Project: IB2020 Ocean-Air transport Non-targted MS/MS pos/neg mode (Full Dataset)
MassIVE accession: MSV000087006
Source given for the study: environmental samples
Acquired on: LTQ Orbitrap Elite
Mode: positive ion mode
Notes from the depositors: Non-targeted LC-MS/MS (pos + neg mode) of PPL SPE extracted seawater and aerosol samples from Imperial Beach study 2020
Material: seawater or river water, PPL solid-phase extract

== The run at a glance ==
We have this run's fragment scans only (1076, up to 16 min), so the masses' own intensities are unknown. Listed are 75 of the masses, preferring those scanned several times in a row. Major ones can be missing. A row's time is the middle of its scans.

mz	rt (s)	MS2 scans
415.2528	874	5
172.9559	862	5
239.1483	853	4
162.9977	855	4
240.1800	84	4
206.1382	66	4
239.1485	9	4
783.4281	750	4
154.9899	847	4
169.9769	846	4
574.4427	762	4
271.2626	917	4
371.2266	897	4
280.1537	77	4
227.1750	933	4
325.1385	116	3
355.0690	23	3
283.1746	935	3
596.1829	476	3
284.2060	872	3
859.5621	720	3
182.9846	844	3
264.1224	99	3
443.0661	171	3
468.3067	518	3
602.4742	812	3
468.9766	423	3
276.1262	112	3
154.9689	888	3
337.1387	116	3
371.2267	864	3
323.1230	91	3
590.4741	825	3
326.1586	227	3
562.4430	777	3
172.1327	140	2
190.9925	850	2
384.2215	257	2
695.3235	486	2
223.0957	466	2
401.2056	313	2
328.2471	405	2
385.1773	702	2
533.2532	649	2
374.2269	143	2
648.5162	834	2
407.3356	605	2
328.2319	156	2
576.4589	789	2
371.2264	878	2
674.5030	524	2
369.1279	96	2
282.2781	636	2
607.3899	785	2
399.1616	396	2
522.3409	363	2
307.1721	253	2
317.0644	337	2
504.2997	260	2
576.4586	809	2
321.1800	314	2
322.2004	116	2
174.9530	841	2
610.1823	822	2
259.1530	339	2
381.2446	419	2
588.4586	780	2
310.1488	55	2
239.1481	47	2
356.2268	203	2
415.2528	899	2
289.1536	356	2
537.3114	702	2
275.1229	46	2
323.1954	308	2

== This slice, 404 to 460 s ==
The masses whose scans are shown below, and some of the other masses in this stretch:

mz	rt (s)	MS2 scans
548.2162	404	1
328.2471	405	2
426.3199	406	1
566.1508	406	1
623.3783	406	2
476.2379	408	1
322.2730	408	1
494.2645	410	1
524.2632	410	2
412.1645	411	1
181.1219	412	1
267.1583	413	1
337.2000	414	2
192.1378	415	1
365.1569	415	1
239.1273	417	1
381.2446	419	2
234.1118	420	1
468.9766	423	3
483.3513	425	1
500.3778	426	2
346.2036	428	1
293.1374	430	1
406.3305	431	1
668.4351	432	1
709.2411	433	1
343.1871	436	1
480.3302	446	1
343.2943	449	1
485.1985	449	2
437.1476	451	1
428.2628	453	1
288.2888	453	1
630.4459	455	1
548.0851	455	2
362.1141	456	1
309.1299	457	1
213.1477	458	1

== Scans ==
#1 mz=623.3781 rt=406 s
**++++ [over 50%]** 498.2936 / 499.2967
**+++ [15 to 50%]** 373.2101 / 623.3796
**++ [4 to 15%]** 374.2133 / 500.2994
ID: Tentative composition C35H51N4O6+. (p = 0.57).
Assigned peaks:
m/z 373.2101 C21H29N2O4+
m/z 498.2936 C28H40N3O5+
m/z 623.3796 C35H51N4O6+ (precursor)

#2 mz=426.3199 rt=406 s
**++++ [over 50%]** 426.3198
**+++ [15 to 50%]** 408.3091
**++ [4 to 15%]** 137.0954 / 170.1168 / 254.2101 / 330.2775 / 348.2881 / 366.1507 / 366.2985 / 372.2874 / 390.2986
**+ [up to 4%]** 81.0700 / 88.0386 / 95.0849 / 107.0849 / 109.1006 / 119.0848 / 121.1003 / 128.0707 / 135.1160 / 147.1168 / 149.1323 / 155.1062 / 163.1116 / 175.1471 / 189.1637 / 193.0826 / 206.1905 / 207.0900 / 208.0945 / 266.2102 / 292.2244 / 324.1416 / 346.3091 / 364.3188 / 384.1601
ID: Ion C24H44NO5+, likely [M+H]+ of C24H43NO5; structure open. (p = 0.74).
Assigned peaks:
m/z 81.0700 C6H9+
m/z 88.0386 C3H6NO2+
m/z 95.0849 C7H11+
m/z 107.0849 C8H11+
m/z 109.1006 C8H13+
m/z 119.0848 C9H11+
m/z 121.1003 C9H13+
m/z 128.0707 C6H10NO2+
m/z 135.1160 C10H15+
m/z 137.0954 C9H13O+
m/z 147.1168 C11H15+
m/z 149.1323 C11H17+
m/z 155.1062 C9H15O2+
m/z 163.1116 C11H15O+
m/z 170.1168 C9H16NO2+
m/z 175.1471 C13H19+
m/z 254.2101 C15H28NO2+
m/z 266.2102 C16H28NO2+
m/z 292.2244 C18H30NO2+
m/z 330.2775 C22H36NO+
m/z 346.3091 C23H40NO+ (loss of CH4O4)
m/z 348.2881 C22H38NO2+ (loss of C2H6O3)
m/z 364.3188 C23H42NO2+ (loss of CH2O3)
m/z 366.2985 C22H40NO3+ (loss of C2H4O2)
m/z 372.2874 C24H38NO2+ (loss of 3 H2O)
m/z 390.2986 C24H40NO3+ (loss of 2 H2O)
m/z 408.3091 C24H42NO4+ (loss of H2O)
m/z 426.3198 C24H44NO5+ (precursor)

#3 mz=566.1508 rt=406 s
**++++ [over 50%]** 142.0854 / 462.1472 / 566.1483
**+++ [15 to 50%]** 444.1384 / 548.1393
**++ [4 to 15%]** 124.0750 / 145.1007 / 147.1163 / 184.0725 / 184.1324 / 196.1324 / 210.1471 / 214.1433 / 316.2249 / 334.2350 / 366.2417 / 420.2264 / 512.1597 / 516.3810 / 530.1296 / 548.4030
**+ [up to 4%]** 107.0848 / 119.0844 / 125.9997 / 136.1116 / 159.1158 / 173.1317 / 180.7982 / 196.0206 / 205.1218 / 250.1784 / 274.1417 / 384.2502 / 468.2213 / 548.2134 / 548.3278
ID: Neutral losses: H2O to 548.1393. Small ions: 147.1163 C11H15+, 145.1007 C11H13+, 142.0854 C7H12NO2+, 136.1116 C9H14N+, 124.0750 C7H10NO+, 119.0844 C9H11+.

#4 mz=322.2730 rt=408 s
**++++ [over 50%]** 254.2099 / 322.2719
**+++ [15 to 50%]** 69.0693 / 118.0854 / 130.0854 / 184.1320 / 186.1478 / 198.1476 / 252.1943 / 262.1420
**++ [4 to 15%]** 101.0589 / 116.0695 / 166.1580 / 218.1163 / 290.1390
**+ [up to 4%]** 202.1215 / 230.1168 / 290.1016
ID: Composition C20H36NO2+; not identified further. (p = 1.00).
Assigned peaks:
m/z 69.0693 C5H9+
m/z 101.0589 C5H9O2+
m/z 116.0695 C5H10NO2+
m/z 118.0854 C5H12NO2+
m/z 130.0854 C6H12NO2+
m/z 166.1580 C11H20N+
m/z 184.1320 C10H18NO2+
m/z 186.1478 C10H20NO2+
m/z 198.1476 C11H20NO2+
m/z 252.1943 C15H26NO2+ (loss of C5H10)
m/z 254.2099 C15H28NO2+ (loss of C5H8)
m/z 322.2719 C20H36NO2+ (precursor)

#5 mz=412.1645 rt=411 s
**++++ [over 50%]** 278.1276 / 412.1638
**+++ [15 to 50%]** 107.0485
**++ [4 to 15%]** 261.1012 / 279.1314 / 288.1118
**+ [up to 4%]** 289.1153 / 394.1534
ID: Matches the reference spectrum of Coelenteramide. Formula C25H21N3O3, ion [M+H]+, structure c1cc(-c2cnc(N=C(O)Cc3ccc(O)cc3)c(Cc3ccccc3)n2)ccc1O. (Benzenoids / Benzene and substituted derivatives).
Assigned peaks:
m/z 107.0485 C7H7O+ hydroxybenzyl
m/z 261.1012 C17H13N2O+ (piece *c1ncc(-c2ccc(O)cc2)nc1Cc1ccccc1)
m/z 278.1276 C17H16N3O+
m/z 288.1118 C18H14N3O+
m/z 394.1534 C25H20N3O2+ (loss of H2O)
m/z 412.1638 C25H22N3O3+ (precursor)

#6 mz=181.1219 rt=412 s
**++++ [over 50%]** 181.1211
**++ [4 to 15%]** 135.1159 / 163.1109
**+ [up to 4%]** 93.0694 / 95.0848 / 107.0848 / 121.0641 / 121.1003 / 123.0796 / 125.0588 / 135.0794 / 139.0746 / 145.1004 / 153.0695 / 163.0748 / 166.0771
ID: C11H16O2, [M+H]+: Dihydroactinidiolide or an isomer (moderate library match). CC1(C)CCCC2(C)OC(=O)C=C12. Class: Organoheterocyclic compounds / Benzofurans.
Assigned peaks:
m/z 93.0694 C7H9+ (loss of C4H8O2)
m/z 95.0848 C7H11+ (loss of C4H6O2)
m/z 107.0848 C8H11+ (loss of C3H6O2)
m/z 121.1003 C9H13+ (loss of C2H4O2)
m/z 123.0796 C8H11O+ (loss of C3H6O)
m/z 125.0588 C7H9O2+ (loss of C4H8)
m/z 135.1159 C10H15+ (loss of CH2O2)
m/z 139.0746 C8H11O2+ (loss of C3H6)
m/z 145.1004 C11H13+ (loss of 2 H2O)
m/z 163.1109 C11H15O+ (loss of H2O)
m/z 181.1211 C11H17O2+ (precursor)

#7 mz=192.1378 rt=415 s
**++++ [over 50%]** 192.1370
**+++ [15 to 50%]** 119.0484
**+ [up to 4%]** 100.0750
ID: Composition C12H18NO+; not identified further. (p = 1.00). Class: Benzene and substituted derivatives.
Assigned peaks:
m/z 100.0750 C5H10NO+ (loss of C7H8)
m/z 119.0484 C8H7O+ (loss of C4H11N)
m/z 192.1370 C12H18NO+ (precursor)

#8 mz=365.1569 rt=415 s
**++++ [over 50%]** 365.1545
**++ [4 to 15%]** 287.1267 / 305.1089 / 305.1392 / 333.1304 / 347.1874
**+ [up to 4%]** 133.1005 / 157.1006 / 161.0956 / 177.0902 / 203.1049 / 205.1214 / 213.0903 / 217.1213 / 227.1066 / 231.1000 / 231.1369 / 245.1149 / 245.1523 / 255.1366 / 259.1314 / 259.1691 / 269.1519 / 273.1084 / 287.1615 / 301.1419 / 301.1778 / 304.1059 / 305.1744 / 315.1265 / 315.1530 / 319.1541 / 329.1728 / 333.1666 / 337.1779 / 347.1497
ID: Neutral losses: CH4O to 333.1304, C6H10O5 to 203.1049. Small ions: 157.1006 C12H13+, 133.1005 C10H13+.

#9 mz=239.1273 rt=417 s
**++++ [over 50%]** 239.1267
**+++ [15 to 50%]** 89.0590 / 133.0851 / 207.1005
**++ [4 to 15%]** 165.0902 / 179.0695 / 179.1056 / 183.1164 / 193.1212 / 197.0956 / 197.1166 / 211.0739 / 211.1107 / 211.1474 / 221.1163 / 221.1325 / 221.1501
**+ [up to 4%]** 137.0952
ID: Ion C13H19O4+, likely [M+H]+ of C13H18O4; structure open. (p = 0.93).
Assigned peaks:
m/z 89.0590 C4H9O2+
m/z 133.0851 C6H13O3+
m/z 137.0952 C9H13O+
m/z 165.0902 C10H13O2+ (loss of C3H6O2)
m/z 179.0695 C10H11O3+ (loss of C3H8O)
m/z 179.1056 C11H15O2+ (loss of C2H4O2)
m/z 193.1212 C12H17O2+ (loss of CH2O2)
m/z 197.1166 C11H17O3+ (loss of C2H2O)
m/z 207.1005 C12H15O3+ (loss of CH4O)
m/z 221.1163 C13H17O3+ (loss of H2O)
m/z 239.1267 C13H19O4+ (precursor)

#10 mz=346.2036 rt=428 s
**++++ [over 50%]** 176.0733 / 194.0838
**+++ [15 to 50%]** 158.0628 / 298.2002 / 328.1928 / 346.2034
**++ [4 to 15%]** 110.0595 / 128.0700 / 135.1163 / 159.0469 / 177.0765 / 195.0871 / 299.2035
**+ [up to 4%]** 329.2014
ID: Tentative composition C17H32NO4S+. (p = 0.87).
Assigned peaks:
m/z 110.0595 C6H8NO+
m/z 128.0700 C6H10NO2+
m/z 135.1163 C10H15+
m/z 158.0628 C7H12NOS+
m/z 159.0469 C7H11O2S+
m/z 176.0733 C7H14NO2S+
m/z 194.0838 C7H16NO3S+
m/z 298.2002 C16H28NO4+ (loss of CH4S)
m/z 328.1928 C17H30NO3S+ (loss of H2O)
m/z 346.2034 C17H32NO4S+ (precursor)

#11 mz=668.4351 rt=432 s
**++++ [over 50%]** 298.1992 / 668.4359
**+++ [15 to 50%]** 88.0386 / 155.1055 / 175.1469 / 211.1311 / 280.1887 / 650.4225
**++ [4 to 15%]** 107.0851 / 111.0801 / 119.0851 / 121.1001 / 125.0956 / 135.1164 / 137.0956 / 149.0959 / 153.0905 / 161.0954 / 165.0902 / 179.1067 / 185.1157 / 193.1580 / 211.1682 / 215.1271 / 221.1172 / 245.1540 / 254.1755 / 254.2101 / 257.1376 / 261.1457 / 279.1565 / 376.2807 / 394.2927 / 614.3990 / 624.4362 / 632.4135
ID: Composition C36H62NO10+; not identified further. (p = 0.93).
Assigned peaks:
m/z 88.0386 C3H6NO2+
m/z 107.0851 C8H11+
m/z 111.0801 C7H11O+
m/z 119.0851 C9H11+
m/z 121.1001 C9H13+
m/z 125.0956 C8H13O+
m/z 135.1164 C10H15+
m/z 137.0956 C9H13O+
m/z 149.0959 C10H13O+
m/z 153.0905 C9H13O2+
m/z 155.1055 C9H15O2+
m/z 161.0954 C11H13O+
m/z 165.0902 C10H13O2+
m/z 175.1469 C13H19+
m/z 185.1157 C10H17O3+
m/z 193.1580 C13H21O+
m/z 211.1311 C12H19O3+
m/z 211.1682 C13H23O2+
m/z 215.1271 C11H19O4+
m/z 254.2101 C15H28NO2+
m/z 257.1376 C13H21O5+
m/z 279.1565 C16H23O4+
m/z 280.1887 C16H26NO3+
m/z 298.1992 C16H28NO4+
m/z 394.2927 C23H40NO4+
m/z 614.3990 C33H58O10+•
m/z 632.4135 C36H58NO8+ (loss of 2 H2O)
m/z 650.4225 C36H60NO9+ (loss of H2O)
m/z 668.4359 C36H62NO10+ (precursor)

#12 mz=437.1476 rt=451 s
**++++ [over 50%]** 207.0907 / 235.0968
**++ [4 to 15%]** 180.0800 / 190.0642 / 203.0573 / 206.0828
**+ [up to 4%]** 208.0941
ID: [M+H]+, C22H21ClN6O2, CCCCc1nc(Cl)c(C(=O)O)n1Cc1ccc(-c2ccccc2-c2nn[nH]n2)cc1, Losartan carboxylic acid [level 2]. Class: Benzenoids / Benzene and substituted derivatives.
Assigned peaks:
m/z 180.0800 C13H10N+
m/z 190.0642 C14H8N+
m/z 203.0573 C8H12ClN2O2+ (piece *n1c(CCCC)nc(Cl)c1C(=O)O)
m/z 207.0907 C14H11N2+
m/z 235.0968 C14H11N4+ (piece *Cc1ccc(-c2ccccc2-c2nn[nH]n2)cc1)

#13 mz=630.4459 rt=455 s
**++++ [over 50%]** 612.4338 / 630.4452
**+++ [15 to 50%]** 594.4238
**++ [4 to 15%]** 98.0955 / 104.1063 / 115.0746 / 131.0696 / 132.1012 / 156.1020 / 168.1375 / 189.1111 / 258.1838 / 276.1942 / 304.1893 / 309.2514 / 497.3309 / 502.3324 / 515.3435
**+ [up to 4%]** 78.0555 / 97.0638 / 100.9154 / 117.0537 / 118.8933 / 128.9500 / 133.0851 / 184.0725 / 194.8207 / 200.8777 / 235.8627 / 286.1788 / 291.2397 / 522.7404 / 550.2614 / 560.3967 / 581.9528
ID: Composition C36H60N3O6+; not identified further. (p = 0.93).
Assigned peaks:
m/z 97.0638 C6H9O+
m/z 98.0955 C6H12N+
m/z 104.1063 C5H14NO+
m/z 115.0746 C6H11O2+
m/z 131.0696 C6H11O3+
m/z 132.1012 C6H14NO2+
m/z 168.1375 C10H18NO+
m/z 189.1111 C9H17O4+
m/z 258.1838 C17H24NO+
m/z 276.1942 C17H26NO2+
m/z 286.1788 C18H24NO2+
m/z 304.1893 C18H26NO3+
m/z 309.2514 C18H33N2O2+
m/z 515.3435 C30H47N2O5+
m/z 594.4238 C36H56N3O4+ (loss of 2 H2O)
m/z 612.4338 C36H58N3O5+ (loss of H2O)
m/z 630.4452 C36H60N3O6+ (precursor)

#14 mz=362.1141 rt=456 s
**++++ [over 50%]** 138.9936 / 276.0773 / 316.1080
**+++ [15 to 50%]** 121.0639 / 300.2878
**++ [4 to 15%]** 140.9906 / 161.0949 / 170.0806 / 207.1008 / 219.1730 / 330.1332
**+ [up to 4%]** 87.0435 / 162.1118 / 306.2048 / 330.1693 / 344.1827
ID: [M+H]+ of C19H20ClNO4. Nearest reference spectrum bezafibrate, CC(C)(Oc1ccc(CCNC(=O)c2ccc(Cl)cc2)cc1)C(=O)O; the fit is partial, so an isomer is as likely. Class: Benzene and substituted derivatives.
Assigned peaks:
m/z 87.0435 C4H7O2+
m/z 121.0639 C8H9O+
m/z 138.9936 C7H4ClO+
m/z 161.0949 C11H13O+
m/z 207.1008 C12H15O3+
m/z 276.0773 C15H15ClNO2+ (loss of C4H6O2)
m/z 316.1080 C18H19ClNO2+ (loss of CH2O2)

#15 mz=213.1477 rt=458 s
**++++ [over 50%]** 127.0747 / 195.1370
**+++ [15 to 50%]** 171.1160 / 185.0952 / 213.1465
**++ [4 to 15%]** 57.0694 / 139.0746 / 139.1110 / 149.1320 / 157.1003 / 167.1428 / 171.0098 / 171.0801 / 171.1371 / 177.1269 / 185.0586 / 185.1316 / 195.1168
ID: Ion C12H21O3+, likely [M+H]+ of C12H20O3; structure open. (p = 0.94).
Assigned peaks:
m/z 57.0694 C4H9+
m/z 127.0747 C7H11O2+ (loss of C5H10O)
m/z 139.0746 C8H11O2+ (loss of C4H10O)
m/z 139.1110 C9H15O+ (loss of C3H6O2)
m/z 149.1320 C11H17+ (loss of CH2O2 + H2O)
m/z 167.1428 C11H19O+ (loss of CH2O2)
m/z 171.1371 C10H19O2+ (loss of C2H2O)
m/z 177.1269 C12H17O+ (loss of 2 H2O)
m/z 195.1370 C12H19O2+ (loss of H2O)
m/z 213.1465 C12H21O3+ (precursor)

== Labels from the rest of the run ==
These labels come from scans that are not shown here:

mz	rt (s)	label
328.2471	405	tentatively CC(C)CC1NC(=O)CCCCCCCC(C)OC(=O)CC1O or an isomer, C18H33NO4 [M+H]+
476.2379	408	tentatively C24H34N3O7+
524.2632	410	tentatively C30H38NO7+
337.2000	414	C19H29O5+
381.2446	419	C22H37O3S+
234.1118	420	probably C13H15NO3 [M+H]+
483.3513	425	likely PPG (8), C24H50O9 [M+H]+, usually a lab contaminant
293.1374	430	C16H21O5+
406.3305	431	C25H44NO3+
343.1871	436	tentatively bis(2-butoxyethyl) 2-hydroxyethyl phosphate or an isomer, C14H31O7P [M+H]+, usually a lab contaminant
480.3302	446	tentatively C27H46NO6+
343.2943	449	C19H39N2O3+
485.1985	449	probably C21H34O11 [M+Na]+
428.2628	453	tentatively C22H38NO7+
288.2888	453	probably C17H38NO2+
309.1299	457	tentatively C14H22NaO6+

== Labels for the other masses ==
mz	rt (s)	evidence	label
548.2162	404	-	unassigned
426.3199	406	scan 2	probably C24H43NO5 [M+H]+
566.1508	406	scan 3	unassigned
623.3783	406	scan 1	tentatively C35H51N4O6+
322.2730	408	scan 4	C20H36NO2+
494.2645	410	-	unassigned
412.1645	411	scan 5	putatively Coelenteramide, C25H21N3O3 [M+H]+
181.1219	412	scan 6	tentatively Dihydroactinidiolide or an isomer, C11H16O2 [M+H]+
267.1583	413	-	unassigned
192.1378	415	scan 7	C12H18NO+
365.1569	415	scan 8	unassigned
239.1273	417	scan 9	probably C13H18O4 [M+H]+
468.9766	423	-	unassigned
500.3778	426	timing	probably [M+NH4]+ of the molecule that gives 483.3513 (likely PPG (8)), usually a lab contaminant
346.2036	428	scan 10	tentatively C17H32NO4S+
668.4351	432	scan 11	C36H62NO10+
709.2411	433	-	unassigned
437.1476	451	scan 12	putatively Losartan carboxylic acid, C22H21ClN6O2 [M+H]+
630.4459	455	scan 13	C36H60N3O6+
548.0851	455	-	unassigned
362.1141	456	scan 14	tentatively bezafibrate or an isomer, C19H20ClNO4 [M+H]+
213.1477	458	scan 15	probably C12H20O3 [M+H]+

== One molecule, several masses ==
- At 425 s, 2 masses probably come from one molecule, likely PPG (8) (C24H50O9), usually a lab contaminant: 483.3513 [M+H]+ and 500.3778 [M+NH4]+.